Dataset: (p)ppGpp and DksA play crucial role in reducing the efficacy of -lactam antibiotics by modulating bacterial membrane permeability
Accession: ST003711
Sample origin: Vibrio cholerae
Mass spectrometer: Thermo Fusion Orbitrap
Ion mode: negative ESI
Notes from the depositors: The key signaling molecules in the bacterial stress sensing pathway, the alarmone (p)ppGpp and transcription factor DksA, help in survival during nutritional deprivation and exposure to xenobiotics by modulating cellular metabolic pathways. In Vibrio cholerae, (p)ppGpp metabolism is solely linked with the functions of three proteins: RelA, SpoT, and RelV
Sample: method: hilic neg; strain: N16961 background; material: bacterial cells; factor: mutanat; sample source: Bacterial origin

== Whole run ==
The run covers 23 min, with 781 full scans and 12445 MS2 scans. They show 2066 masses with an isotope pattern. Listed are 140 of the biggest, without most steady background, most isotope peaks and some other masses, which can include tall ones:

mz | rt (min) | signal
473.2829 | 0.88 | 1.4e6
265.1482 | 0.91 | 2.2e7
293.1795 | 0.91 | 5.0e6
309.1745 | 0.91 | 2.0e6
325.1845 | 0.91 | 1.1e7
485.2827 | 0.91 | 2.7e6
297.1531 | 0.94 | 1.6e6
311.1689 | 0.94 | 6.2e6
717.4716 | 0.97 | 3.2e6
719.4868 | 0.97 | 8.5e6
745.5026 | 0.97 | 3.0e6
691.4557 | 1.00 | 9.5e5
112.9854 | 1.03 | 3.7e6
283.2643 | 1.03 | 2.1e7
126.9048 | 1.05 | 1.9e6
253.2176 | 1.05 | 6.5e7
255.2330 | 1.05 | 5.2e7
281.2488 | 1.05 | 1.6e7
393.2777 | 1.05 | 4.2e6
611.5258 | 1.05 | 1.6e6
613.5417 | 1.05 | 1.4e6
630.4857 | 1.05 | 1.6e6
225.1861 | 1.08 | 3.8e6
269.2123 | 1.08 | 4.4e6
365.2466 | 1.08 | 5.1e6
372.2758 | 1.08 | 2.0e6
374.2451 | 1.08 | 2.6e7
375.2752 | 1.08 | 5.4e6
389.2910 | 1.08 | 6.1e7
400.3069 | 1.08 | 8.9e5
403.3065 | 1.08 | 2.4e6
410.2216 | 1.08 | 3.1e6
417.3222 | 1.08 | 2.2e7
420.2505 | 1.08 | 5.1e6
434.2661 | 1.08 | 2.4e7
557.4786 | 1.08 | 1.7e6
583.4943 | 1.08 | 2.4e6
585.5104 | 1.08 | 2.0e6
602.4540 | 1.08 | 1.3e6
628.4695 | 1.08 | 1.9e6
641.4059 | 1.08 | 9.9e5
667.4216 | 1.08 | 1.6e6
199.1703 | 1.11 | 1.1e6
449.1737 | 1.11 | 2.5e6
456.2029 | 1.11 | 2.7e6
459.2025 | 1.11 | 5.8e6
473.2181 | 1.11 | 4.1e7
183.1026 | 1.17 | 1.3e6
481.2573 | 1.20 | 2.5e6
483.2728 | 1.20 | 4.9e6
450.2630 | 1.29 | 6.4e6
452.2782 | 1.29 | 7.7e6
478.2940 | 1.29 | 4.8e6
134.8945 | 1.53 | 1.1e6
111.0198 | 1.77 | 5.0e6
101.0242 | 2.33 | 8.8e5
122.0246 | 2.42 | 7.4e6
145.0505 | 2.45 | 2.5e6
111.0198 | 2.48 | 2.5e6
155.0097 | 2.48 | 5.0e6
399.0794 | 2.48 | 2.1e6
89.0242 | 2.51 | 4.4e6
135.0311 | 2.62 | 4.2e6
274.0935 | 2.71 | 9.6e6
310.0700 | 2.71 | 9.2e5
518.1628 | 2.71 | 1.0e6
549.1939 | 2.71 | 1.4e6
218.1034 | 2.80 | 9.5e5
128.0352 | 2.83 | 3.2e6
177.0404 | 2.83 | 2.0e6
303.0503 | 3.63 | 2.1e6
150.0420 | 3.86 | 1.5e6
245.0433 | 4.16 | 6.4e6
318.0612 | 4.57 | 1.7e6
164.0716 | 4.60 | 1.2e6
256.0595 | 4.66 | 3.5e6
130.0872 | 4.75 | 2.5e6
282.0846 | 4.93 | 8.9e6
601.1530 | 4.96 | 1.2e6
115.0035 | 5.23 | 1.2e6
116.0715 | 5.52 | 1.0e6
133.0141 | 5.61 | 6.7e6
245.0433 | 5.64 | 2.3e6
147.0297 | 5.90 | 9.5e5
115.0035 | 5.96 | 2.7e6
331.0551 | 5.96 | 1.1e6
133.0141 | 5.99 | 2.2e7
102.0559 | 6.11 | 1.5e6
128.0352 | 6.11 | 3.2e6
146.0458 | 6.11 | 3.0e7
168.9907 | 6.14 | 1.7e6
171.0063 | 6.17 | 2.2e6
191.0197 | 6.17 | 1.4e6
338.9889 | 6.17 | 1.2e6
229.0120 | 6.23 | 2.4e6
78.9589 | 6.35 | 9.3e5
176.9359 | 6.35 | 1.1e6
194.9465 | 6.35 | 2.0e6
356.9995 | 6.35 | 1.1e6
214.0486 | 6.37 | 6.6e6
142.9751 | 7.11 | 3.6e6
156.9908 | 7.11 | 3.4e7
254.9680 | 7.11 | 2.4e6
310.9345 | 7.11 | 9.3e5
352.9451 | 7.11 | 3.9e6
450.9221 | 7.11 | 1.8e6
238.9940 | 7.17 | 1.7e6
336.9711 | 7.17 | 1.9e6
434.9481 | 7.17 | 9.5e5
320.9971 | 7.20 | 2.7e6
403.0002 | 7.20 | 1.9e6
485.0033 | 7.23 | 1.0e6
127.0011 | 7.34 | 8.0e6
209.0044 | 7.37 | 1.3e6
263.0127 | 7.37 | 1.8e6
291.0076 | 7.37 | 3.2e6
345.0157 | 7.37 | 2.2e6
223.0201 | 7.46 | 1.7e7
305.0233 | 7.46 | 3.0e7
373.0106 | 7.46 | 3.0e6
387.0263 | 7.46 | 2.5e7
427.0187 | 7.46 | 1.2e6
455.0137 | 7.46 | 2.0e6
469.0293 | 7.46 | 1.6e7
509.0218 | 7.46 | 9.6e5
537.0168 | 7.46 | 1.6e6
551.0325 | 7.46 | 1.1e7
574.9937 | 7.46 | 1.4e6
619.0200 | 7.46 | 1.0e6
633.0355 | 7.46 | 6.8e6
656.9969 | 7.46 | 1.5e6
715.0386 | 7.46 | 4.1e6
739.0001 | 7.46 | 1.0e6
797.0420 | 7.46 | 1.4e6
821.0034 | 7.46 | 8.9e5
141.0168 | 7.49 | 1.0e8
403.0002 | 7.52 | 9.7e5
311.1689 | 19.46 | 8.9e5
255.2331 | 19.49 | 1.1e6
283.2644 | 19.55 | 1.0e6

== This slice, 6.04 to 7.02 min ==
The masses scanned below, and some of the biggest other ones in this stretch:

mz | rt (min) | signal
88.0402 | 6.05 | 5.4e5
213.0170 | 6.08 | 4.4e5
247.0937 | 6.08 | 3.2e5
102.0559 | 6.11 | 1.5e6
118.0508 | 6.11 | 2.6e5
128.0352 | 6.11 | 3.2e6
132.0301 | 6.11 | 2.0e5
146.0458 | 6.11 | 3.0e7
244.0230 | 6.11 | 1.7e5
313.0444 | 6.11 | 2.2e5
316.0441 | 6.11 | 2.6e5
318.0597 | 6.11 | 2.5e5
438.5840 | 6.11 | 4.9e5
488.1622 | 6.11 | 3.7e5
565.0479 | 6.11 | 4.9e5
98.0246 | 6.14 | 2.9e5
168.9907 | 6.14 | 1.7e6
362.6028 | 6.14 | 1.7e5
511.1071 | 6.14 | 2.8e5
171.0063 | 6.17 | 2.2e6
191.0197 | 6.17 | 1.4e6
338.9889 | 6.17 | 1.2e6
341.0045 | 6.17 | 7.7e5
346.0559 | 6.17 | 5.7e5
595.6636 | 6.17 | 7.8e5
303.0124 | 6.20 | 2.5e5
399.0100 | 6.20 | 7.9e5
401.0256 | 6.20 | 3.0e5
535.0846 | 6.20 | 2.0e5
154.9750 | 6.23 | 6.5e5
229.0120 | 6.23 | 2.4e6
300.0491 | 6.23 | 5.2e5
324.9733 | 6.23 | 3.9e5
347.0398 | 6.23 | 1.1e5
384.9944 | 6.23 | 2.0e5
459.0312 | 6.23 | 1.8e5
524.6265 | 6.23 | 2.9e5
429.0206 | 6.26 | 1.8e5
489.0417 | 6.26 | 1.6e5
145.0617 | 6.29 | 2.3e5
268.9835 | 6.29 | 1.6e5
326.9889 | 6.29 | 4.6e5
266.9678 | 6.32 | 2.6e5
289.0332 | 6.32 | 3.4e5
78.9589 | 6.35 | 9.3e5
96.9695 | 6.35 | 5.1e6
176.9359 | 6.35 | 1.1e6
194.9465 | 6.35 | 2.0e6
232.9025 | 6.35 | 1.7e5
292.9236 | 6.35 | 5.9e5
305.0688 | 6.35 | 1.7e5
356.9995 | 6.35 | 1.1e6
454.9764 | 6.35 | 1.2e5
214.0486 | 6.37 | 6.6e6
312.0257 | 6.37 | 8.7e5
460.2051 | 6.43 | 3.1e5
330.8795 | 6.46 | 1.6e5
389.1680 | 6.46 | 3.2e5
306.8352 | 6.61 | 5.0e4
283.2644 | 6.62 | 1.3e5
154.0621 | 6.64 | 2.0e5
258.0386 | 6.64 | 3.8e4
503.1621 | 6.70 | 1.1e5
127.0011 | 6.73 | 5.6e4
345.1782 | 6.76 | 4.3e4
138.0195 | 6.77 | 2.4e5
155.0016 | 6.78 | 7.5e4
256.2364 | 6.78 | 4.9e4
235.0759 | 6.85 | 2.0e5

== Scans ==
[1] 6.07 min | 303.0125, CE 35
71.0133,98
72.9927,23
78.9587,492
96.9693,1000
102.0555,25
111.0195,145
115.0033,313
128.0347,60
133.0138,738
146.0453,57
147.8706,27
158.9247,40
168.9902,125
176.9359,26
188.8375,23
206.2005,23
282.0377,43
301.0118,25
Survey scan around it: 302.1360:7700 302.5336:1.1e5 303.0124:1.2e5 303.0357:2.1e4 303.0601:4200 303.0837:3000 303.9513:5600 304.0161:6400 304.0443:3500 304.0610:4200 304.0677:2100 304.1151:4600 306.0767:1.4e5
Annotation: Composition C7H12O11P-; not identified further. Confidence 1.00.
Peak formulas, by exact mass:
71.0133 = C3H3O2-
78.9587 = O3P-
96.9693 = H2O4P-
115.0033 = C4H3O4-
133.0138 = C4H5O5-
168.9902 = C3H6O6P-

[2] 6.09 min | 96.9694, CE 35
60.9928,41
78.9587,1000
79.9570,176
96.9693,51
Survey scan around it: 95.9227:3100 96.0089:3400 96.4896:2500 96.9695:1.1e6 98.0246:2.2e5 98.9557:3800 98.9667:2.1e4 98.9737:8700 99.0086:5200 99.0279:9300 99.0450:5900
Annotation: Composition H2O4P-; not identified further. May be an in-source fragment. Confidence 0.97.
Peak formulas, by exact mass:
78.9587 = O3P-
96.9693 = precursor

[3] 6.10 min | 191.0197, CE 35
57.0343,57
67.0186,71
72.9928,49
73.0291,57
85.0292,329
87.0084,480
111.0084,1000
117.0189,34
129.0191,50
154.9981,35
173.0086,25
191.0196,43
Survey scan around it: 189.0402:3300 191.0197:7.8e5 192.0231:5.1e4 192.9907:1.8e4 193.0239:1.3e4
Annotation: [M-H]- of Citric acid (C6H8O7); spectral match. O=C(O)CC(O)(CC(=O)O)C(=O)O.
Peak formulas, by exact mass:
57.0343 = C3H5O-
67.0186 = C4H3O-
85.0292 = C4H5O2-
87.0084 = C3H3O3-
111.0084 = C5H3O3-
129.0191 = C5H5O4-
173.0086 = C6H5O6-
191.0196 = precursor

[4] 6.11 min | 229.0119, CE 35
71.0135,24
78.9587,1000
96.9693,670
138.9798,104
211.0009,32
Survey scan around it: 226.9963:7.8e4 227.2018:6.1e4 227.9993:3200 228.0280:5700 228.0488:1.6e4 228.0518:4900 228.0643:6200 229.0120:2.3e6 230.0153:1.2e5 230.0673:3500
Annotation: Composition C5H10O8P-; not identified further. Confidence 1.00.
Peak formulas, by exact mass:
78.9587 = O3P-
96.9693 = H2O4P-
138.9798 = C2H4O5P-

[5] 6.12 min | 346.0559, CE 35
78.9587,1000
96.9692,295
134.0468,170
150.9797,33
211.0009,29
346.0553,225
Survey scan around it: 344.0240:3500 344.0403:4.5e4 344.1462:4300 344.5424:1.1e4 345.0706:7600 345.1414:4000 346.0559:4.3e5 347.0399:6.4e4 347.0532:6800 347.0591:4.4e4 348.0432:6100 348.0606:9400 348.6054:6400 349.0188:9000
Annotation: adenosine 5'-monophosphate, C10H14N5O7P, [M-H]-, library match (level 2). SMILES Nc1ncnc2c1ncn2C1OC(COP(=O)(O)O)C(O)C1O Could also be 3'-AMP (Nc1ncnc2c1ncn2C1OC(CO)C(OP(=O)(O)O)C1O).
Peak formulas, by exact mass:
78.9587 = O3P-
96.9692 = H2O4P-
134.0468 = C5H4N5-
150.9797 = C3H4O5P-
211.0009 = C5H8O7P-
346.0553 = precursor

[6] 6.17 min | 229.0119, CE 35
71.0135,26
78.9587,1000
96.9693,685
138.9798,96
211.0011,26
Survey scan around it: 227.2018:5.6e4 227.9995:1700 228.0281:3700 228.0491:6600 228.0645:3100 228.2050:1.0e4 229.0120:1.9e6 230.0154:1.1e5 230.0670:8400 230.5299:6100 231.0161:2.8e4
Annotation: Composition C5H10O8P-; not identified further. Confidence 1.00.
Peak formulas, by exact mass:
78.9587 = O3P-
96.9693 = H2O4P-
138.9798 = C2H4O5P-

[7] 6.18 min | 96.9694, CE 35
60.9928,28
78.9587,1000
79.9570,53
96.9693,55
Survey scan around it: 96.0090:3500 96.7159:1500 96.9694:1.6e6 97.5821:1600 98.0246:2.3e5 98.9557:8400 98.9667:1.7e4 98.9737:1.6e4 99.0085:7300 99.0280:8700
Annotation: Composition H2O4P-; not identified further. May be an in-source fragment. Confidence 0.97.
Peak formulas, by exact mass:
78.9587 = O3P-
96.9693 = precursor

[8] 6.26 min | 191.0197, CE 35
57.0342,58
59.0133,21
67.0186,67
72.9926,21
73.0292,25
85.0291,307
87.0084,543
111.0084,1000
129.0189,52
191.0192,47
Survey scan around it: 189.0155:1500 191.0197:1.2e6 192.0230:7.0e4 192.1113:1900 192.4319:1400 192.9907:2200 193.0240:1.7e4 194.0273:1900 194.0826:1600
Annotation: C6H8O7, seen as [M-H]-. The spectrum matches Citric acid, O=C(O)CC(O)(CC(=O)O)C(=O)O (MSI level 2). Compound class: Organic acids and derivatives > Carboxylic acids and derivatives.
Peak formulas, by exact mass:
57.0342 = C3H5O-
59.0133 = C2H3O2- acetate or sugar cross-ring ion
67.0186 = C4H3O-
85.0291 = C4H5O2-
87.0084 = C3H3O3-
111.0084 = C5H3O3-
129.0189 = C5H5O4-
191.0192 = precursor

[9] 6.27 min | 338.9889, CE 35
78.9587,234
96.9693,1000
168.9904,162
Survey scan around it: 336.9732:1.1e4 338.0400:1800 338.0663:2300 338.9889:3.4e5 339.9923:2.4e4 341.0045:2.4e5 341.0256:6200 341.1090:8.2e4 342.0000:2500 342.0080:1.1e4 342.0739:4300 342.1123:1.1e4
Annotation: Composition C6H13O12P2-; not identified further. Confidence 1.00.
Peak formulas, by exact mass:
78.9587 = O3P-
96.9693 = H2O4P-
168.9904 = C3H6O6P-

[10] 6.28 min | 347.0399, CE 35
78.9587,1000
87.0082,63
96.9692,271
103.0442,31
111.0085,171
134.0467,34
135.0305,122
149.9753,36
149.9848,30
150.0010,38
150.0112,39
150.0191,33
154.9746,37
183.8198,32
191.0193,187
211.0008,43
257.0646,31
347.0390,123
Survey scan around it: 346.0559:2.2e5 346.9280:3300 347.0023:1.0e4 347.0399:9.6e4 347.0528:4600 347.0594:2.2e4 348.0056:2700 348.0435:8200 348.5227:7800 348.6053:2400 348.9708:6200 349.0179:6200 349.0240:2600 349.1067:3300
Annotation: Likely Inosine-5'-monophosphate, O=c1nc[nH]c2c1ncn2C1OC(COP(=O)(O)O)C(O)C1O (C10H13N4O8P, [M-H]-). Confidence 0.86. Class: Purine nucleotides.
Candidates for C10H13N4O8P [M-H]-, with the chance of each:
Inosine-5'-monophosphate, O=c1nc[nH]c2c1ncn2C1OC(COP(=O)(O)O)C(O)C1O: 86%
none of these: 14%
Peak formulas, by exact mass:
78.9587 = O3P- metaphosphate
87.0082 = C3H3O3-
96.9692 = H2O4P- dihydrogen phosphate
111.0085 = C5H3O3-
135.0305 = C5H3N4O- from *n1cnc2c(=O)nc[nH]c21
211.0008 = C5H8O7P- from *C1OC(COP(=O)(O)O)C(O)C1O
347.0390 = precursor

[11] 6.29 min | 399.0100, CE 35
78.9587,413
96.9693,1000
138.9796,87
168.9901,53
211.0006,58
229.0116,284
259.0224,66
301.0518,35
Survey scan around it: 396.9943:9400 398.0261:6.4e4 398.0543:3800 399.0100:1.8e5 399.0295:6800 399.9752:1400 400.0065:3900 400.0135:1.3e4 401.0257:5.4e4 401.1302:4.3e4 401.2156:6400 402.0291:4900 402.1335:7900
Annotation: C8H17O14P2-; most likely C8H18O14P2 as [M-H]-. No structure assigned. Confidence 0.98. Class: Organooxygen compounds.
Candidates for C8H18O14P2 [M-H]-, with the chance of each:
O=C(C(O)C(O)COP(=O)(O)O)C(O)C(O)C(O)COP(=O)(O)O (in silico): 19%
O=P(O)(O)OCC(O)C(O)C1OC(OP(=O)(O)O)C(O)C(O)C1O: 4%
none of these: 77%
Peak formulas, by exact mass:
78.9587 = O3P-
96.9693 = H2O4P-
138.9796 = C2H4O5P-
168.9901 = C3H6O6P-
211.0006 = C5H8O7P-
229.0116 = C5H10O8P-
259.0224 = C6H12O9P-

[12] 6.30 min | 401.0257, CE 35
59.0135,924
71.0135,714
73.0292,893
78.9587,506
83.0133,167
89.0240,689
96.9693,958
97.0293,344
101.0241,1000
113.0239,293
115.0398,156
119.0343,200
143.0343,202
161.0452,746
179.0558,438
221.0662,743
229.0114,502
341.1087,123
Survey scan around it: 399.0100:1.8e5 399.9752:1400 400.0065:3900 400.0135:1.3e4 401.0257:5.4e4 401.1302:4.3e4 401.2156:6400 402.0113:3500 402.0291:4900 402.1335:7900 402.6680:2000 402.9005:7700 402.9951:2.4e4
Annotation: Tentative composition C8H19O14P2-. Confidence 0.55.
Peak formulas, by exact mass:
59.0135 = C2H3O2-
71.0135 = C3H3O2-
73.0292 = C3H5O2-
78.9587 = O3P-
83.0133 = C4H3O2-
89.0240 = C3H5O3-
96.9693 = H2O4P-
97.0293 = C5H5O2-
101.0241 = C4H5O3-
113.0239 = C5H5O3-
115.0398 = C5H7O3-
119.0343 = C4H7O4-
143.0343 = C6H7O4-
161.0452 = C6H9O5-
179.0558 = C6H11O6-
229.0114 = C5H10O8P-

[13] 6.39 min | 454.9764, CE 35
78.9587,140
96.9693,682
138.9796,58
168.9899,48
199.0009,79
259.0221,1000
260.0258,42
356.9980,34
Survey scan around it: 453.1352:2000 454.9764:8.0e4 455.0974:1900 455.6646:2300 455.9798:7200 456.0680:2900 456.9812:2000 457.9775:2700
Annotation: Not annotated.

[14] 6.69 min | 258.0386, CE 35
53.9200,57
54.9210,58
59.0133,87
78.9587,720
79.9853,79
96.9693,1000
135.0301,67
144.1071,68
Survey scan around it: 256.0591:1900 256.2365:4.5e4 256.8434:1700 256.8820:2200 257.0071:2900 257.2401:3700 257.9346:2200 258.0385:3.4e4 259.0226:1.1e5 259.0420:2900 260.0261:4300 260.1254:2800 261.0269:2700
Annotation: Tentatively O=C(O)CNCC(O)C(O)COP(=O)(O)O (C6H14NO8P, [M-H]-). Confidence 0.53.
Candidates for C6H14NO8P [M-H]-, with the chance of each:
O=C(O)CNCC(O)C(O)COP(=O)(O)O: 53%
Glucosamine 6-phosphate, NC1C(O)OC(COP(=O)(O)O)C(O)C1O: 11%
Glucosamine-1P, NC1C(OP(=O)(O)O)OC(CO)C(O)C1O: 10%
2-(2,3-dihydroxypropylamino)-3-phosphonooxypropanoic acid, O=C(O)C(COP(=O)(O)O)NCC(O)CO: 9%
NC(C=O)C(O)C(O)C(O)COP(=O)(O)O: 3%
none of these: 14%
Peak formulas, by exact mass:
59.0133 = C2H3O2-
78.9587 = O3P-
96.9693 = H2O4P-
135.0301 = C4H7O5-

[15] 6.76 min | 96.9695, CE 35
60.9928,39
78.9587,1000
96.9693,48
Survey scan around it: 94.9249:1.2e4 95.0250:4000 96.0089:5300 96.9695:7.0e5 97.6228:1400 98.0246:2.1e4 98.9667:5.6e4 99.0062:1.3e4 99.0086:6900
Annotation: Composition H2O4P-; not identified further. May be an in-source fragment. Confidence 0.96.
Peak formulas, by exact mass:
78.9587 = O3P-
96.9693 = precursor

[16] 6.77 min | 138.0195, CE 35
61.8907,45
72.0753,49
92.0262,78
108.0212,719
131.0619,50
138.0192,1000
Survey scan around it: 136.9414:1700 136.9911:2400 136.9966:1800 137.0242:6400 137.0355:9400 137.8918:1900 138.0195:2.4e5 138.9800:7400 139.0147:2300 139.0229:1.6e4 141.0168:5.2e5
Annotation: C6H4NO3-; most likely C6H5NO3 as [M-H]-. No structure assigned.

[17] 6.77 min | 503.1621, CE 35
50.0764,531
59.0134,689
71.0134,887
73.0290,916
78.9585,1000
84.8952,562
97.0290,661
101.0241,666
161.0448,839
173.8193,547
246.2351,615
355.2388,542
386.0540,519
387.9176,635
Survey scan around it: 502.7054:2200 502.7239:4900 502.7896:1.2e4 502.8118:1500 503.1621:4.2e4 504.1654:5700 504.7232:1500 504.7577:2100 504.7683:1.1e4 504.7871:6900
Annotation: Composition C18H31O16-; not identified further.

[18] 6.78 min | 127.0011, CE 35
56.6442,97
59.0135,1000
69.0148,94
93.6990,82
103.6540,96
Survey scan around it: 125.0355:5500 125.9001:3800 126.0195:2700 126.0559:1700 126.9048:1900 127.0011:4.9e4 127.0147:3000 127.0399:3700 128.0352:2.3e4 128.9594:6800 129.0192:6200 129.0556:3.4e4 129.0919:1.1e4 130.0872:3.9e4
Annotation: Tentative composition C3H4NaO4-. This ion alone may not settle the call. Confidence 0.76.
Peak formulas, by exact mass:
59.0135 = C2H3O2-

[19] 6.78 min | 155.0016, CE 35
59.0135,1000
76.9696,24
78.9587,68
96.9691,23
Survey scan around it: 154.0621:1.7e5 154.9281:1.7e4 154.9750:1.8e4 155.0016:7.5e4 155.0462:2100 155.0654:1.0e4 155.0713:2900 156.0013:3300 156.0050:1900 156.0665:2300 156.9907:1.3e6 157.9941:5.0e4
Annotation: Tentative composition C3H7O5S-. The call may need more than this one scan. Confidence 0.82.
Candidates for C3H8O5S [M-H]-, with the chance of each:
LLQ, O=S(=O)(O)CC(O)CO: 45%
2,2-dihydroxypropane-1-sulfonic acid, CC(O)(O)CS(=O)(=O)O: 3%
none of these: 52%
Peak formulas, by exact mass:
59.0135 = C2H3O2-

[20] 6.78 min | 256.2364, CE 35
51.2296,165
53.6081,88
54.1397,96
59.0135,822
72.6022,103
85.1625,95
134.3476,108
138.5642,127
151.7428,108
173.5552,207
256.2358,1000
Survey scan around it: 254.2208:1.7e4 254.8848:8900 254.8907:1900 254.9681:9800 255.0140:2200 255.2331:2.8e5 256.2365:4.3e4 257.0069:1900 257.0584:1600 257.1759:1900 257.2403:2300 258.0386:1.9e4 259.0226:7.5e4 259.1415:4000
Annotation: Composition C16H31O2-; not identified further. What was isolated is the M+1 isotope of that ion.

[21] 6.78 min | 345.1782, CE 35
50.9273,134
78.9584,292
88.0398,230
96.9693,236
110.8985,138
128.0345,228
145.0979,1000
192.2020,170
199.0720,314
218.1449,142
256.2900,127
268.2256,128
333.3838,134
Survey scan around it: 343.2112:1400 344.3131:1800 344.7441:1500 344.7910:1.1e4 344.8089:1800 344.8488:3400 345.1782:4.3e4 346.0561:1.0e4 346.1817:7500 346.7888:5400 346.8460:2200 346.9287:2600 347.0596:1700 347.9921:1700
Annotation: Tentative composition C14H25N4O6-. Confidence 0.68.
Peak formulas, by exact mass:
88.0398 = C3H6NO2-
128.0345 = C5H6NO3-
145.0979 = C6H13N2O2-
199.0720 = C8H11N2O4-

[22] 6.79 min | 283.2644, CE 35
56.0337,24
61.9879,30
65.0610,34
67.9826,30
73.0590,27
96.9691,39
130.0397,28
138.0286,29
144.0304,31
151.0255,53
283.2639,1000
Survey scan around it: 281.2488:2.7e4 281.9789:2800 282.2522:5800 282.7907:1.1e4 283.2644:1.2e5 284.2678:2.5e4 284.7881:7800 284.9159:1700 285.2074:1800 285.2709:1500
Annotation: Tentative composition C18H35O2-.

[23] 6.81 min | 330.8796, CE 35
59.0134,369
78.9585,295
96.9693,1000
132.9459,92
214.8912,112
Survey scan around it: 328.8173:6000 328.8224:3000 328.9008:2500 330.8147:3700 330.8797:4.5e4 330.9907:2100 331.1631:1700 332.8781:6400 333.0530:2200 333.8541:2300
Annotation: Likely inorganic or metal-containing ion. Confidence 0.80.

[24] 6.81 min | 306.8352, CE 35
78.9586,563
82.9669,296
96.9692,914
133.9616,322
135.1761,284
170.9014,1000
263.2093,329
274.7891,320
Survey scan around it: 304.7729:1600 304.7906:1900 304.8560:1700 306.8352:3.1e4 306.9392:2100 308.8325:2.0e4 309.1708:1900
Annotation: Reads as salt cluster ion (H4O8ClP2K2-). Confidence 0.92.

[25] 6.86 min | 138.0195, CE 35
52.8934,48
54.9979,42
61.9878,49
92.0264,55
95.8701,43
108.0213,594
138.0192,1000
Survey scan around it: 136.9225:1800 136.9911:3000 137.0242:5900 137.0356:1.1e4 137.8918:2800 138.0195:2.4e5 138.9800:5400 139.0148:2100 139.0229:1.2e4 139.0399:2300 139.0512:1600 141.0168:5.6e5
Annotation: C6H4NO3-; most likely C6H5NO3 as [M-H]-. No structure assigned.

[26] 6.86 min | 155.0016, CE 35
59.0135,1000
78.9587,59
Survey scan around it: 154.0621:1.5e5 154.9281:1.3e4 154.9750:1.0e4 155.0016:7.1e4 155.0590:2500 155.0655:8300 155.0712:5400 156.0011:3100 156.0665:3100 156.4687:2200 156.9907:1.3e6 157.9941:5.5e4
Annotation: Candidate ion formulas, none certain: C3H7O5S- 0.54. The first would be C3H8O5S as [M-H]-.

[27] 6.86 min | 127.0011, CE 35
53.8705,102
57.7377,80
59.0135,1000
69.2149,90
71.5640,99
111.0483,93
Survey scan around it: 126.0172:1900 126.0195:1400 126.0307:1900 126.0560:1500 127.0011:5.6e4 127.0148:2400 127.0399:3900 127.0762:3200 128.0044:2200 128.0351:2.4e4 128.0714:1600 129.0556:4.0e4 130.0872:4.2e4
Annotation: Tentative composition C3H4NaO4-. This ion alone may not settle the call. Confidence 0.77.
Peak formulas, by exact mass:
59.0135 = C2H3O2-

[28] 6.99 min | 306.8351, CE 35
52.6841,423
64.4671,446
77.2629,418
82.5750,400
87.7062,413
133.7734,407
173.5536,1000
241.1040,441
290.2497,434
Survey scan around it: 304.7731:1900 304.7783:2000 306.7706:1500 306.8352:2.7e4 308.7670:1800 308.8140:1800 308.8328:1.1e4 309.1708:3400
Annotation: Reads as salt cluster ion (H4O8ClP2K2-). A better scan would help confirm this. Confidence 0.90.

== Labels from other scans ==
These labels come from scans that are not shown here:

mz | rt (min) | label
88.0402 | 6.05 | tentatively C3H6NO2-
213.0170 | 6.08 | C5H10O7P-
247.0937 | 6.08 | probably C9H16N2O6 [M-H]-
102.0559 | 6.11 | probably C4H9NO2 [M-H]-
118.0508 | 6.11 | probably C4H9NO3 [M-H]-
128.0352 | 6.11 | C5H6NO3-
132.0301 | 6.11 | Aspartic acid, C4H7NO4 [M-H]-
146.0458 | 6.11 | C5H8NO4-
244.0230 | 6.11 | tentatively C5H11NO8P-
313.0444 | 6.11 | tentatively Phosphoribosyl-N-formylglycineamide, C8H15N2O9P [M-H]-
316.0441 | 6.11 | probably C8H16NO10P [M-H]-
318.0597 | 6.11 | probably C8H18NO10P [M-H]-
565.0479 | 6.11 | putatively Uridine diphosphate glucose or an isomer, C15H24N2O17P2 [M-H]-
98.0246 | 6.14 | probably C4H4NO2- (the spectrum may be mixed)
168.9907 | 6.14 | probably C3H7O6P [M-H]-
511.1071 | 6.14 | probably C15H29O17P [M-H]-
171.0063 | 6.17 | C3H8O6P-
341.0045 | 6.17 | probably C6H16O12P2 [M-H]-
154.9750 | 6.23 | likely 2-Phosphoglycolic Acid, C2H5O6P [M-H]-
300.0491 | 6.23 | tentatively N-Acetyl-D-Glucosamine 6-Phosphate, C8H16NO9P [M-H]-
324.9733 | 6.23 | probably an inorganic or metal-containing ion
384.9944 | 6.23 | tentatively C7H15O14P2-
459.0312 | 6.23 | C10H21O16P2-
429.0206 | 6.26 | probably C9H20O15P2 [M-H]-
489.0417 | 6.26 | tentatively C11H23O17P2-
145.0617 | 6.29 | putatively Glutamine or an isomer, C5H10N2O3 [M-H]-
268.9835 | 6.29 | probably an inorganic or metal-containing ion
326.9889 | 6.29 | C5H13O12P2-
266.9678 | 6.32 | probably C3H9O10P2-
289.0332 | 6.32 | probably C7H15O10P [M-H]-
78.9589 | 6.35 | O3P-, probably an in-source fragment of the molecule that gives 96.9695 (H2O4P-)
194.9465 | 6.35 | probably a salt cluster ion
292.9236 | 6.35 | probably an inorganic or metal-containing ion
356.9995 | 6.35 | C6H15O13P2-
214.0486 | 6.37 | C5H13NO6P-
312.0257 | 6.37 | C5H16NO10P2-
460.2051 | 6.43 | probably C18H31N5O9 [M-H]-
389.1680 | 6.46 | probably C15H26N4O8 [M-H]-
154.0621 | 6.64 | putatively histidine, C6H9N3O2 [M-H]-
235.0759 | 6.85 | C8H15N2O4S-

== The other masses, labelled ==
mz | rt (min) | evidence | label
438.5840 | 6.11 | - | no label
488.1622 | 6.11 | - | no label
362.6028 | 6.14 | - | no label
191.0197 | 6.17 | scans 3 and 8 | putatively Citric acid, C6H8O7 [M-H]-
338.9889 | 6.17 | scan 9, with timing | probably [2M-H]- of the molecule that gives 168.9907 (C3H7O6P)
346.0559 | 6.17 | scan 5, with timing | putatively adenosine 5'-monophosphate or an isomer, C10H14N5O7P [M-H]-, though it may just be [M+HCOO]- of the molecule that gives 300.0491 (tentatively N-Acetyl-D-Glucosamine 6-Phosphate)
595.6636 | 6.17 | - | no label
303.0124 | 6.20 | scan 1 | C7H12O11P-
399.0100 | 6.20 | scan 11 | probably C8H18O14P2 [M-H]-
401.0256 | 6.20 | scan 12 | tentatively C8H19O14P2-
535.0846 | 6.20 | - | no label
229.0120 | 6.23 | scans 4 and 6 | C5H10O8P-
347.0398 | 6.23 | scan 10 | likely Inosine-5'-monophosphate, C10H13N4O8P [M-H]-
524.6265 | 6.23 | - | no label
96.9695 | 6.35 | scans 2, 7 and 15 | probably H2O4P-
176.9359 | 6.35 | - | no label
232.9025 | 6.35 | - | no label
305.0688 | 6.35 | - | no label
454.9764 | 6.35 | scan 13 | no label
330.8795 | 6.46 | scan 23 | probably an inorganic or metal-containing ion
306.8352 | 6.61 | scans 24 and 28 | probably a salt cluster ion
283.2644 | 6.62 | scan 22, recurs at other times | tentatively C18H35O2- (perhaps background, or a peak's tail)
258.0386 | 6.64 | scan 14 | tentatively O=C(O)CNCC(O)C(O)COP(=O)(O)O, C6H14NO8P [M-H]-
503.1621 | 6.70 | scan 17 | probably C18H31O16-
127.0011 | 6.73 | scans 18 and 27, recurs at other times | tentatively C3H4NaO4- (perhaps background, or a peak's tail)
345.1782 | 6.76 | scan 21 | tentatively C14H25N4O6-
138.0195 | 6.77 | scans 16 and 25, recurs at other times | probably C6H5NO3 [M-H]- (perhaps background, or a peak's tail)
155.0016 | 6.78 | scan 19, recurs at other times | tentatively C3H7O5S- (perhaps background, or a peak's tail)
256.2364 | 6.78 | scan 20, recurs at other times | perhaps an isotope peak of C16H31O2- (perhaps background, or a peak's tail)

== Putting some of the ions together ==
- At 6.14 min, 2 masses probably come from one molecule, C3H7O6P: 168.9907 [M-H]- and 338.9889 [2M-H]-.